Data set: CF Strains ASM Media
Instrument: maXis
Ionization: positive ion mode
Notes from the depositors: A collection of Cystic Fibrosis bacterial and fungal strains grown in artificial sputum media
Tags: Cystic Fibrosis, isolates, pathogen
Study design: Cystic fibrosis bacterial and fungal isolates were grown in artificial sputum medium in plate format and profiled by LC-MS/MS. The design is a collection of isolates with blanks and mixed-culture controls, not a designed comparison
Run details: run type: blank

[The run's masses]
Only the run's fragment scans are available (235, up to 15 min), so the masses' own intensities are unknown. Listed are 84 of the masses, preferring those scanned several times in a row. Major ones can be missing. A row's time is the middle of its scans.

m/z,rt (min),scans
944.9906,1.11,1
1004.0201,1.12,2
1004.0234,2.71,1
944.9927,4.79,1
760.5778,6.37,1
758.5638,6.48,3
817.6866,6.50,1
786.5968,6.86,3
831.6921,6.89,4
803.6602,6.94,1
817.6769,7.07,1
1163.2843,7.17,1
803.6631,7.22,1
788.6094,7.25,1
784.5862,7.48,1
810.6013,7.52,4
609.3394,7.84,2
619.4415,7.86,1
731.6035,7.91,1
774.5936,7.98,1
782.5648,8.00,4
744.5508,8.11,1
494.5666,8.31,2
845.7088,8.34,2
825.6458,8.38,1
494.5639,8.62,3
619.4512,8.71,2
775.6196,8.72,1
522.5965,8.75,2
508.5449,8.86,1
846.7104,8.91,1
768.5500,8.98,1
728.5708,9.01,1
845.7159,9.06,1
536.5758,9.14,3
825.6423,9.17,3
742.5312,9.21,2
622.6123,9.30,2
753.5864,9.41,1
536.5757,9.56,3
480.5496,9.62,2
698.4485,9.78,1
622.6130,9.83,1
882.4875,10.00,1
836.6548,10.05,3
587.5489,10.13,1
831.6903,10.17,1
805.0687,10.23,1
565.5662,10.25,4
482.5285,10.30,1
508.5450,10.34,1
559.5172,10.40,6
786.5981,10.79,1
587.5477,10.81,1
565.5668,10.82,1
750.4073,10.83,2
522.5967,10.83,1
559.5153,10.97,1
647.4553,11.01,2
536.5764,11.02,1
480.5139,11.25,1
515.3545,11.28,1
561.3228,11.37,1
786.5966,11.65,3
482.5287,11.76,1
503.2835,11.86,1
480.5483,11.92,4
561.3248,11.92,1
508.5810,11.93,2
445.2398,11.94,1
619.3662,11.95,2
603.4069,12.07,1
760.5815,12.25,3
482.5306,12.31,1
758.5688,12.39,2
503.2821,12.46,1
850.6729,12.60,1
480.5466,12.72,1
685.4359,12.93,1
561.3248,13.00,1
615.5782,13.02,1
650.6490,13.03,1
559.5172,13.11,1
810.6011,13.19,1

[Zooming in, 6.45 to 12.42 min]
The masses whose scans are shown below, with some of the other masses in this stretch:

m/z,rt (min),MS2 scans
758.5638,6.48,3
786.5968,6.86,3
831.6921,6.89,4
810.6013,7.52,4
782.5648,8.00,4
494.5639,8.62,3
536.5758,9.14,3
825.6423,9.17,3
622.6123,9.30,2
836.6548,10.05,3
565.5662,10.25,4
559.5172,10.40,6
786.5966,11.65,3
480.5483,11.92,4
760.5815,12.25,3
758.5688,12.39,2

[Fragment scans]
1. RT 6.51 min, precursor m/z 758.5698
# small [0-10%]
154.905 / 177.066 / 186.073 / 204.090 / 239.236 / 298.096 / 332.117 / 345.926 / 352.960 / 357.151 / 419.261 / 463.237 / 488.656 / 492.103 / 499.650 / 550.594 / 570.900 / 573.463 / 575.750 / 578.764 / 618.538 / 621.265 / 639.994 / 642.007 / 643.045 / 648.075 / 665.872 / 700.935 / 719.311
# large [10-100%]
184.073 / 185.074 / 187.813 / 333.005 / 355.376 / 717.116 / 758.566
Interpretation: Level 3: PC 34:2 | C42H80NO8P | [M+H]+.

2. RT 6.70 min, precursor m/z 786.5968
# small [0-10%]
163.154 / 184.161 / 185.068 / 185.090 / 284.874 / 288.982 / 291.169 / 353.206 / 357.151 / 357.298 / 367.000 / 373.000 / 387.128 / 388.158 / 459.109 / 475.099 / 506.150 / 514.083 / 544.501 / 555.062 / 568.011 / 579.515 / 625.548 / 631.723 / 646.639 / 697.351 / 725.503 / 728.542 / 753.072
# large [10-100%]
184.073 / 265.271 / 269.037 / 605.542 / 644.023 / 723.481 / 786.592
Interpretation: PC 36:2, C44H84NO8P, [M+H]+; phosphatidylcholine by its class-specific fragments.

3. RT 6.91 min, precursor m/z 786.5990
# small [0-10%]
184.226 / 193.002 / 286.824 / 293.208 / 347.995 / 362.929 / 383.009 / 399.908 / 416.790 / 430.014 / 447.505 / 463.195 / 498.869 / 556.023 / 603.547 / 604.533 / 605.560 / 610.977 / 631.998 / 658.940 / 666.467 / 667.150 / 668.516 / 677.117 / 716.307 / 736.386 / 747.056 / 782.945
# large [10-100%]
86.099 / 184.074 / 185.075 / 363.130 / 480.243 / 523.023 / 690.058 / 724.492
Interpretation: Assigned product ions: 668.516 C42H71NO3P+, 605.560 C36H78O4P+, 604.533 C38H70NO4+. Lipid: PC 36:2 (C44H84NO8P, [M+H]+). Only the total of carbons and double bonds is known.

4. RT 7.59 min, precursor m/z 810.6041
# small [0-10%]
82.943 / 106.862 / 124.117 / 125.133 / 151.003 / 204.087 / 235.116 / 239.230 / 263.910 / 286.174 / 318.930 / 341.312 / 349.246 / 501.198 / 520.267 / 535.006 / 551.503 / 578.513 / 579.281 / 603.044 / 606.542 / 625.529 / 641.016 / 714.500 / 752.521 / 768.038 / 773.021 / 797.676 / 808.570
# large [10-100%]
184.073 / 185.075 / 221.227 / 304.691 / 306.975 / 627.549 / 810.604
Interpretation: phosphatidylcholine; PC 38:4; C46H84NO8P; [M+H]+.

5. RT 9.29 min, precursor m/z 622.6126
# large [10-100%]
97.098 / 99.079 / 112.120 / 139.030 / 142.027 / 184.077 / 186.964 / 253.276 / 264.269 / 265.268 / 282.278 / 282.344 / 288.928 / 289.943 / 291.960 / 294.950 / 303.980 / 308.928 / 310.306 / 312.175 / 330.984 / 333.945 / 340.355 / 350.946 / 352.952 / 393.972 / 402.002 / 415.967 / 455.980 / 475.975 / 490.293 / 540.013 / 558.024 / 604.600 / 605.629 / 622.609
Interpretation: Fragments: 340.355 C22H46NO+, 282.278 C18H36NO+, 264.269 C18H34N+. The fragments point to ceramide: Cer 18:1;O2/22:0, C40H79NO3, [M+H]+.

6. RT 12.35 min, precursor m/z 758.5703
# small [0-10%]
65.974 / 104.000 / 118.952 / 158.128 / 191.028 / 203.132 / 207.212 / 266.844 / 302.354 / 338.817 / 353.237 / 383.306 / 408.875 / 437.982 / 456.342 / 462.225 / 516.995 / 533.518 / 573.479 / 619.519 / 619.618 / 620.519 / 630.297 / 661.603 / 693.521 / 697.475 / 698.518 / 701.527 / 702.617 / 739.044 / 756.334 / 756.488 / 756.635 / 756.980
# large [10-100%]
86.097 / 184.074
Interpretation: Fragment formulas: 693.521 C41H74O6P+, 184.074 C5H15NO4P+, 118.952 C2O4P+, 86.097 C5H12N+. PC 34:2, C42H80NO8P, [M+H]+; phosphatidylcholine by its class-specific fragments. Only the total of carbons and double bonds is known.

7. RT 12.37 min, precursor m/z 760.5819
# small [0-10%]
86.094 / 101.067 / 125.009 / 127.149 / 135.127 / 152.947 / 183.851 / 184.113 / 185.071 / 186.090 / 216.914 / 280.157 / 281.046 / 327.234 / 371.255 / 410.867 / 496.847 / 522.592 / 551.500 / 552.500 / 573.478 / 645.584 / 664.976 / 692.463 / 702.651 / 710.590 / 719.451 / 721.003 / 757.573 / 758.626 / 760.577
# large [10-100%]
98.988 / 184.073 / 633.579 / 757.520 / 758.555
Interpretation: Assigned product ions: 633.579 C41H77O4+, 184.073 C5H15NO4P+, 127.149 C9H19+. PC 34:1, C42H82NO8P, [M+H]+; phosphatidylcholine by its class-specific fragments.

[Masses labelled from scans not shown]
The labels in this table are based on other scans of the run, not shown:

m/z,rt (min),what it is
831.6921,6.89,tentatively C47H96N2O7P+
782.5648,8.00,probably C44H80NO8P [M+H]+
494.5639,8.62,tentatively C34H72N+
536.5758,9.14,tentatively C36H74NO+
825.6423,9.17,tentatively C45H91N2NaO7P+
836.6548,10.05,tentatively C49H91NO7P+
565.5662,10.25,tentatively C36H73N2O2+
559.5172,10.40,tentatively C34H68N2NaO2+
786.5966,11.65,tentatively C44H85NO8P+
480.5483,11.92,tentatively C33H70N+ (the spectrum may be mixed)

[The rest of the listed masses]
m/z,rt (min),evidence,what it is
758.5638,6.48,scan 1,"PC 34:2, C42H80NO8P [M+H]+"
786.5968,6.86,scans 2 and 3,"PC 36:2, C44H84NO8P [M+H]+"
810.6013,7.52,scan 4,"PC 38:4, C46H84NO8P [M+H]+"
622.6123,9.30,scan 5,"Cer 18:1;O2/22:0, C40H79NO3 [M+H]+"
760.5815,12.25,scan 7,"PC 34:1, C42H82NO8P [M+H]+"
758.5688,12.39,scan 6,"PC 34:2, C42H80NO8P [M+H]+"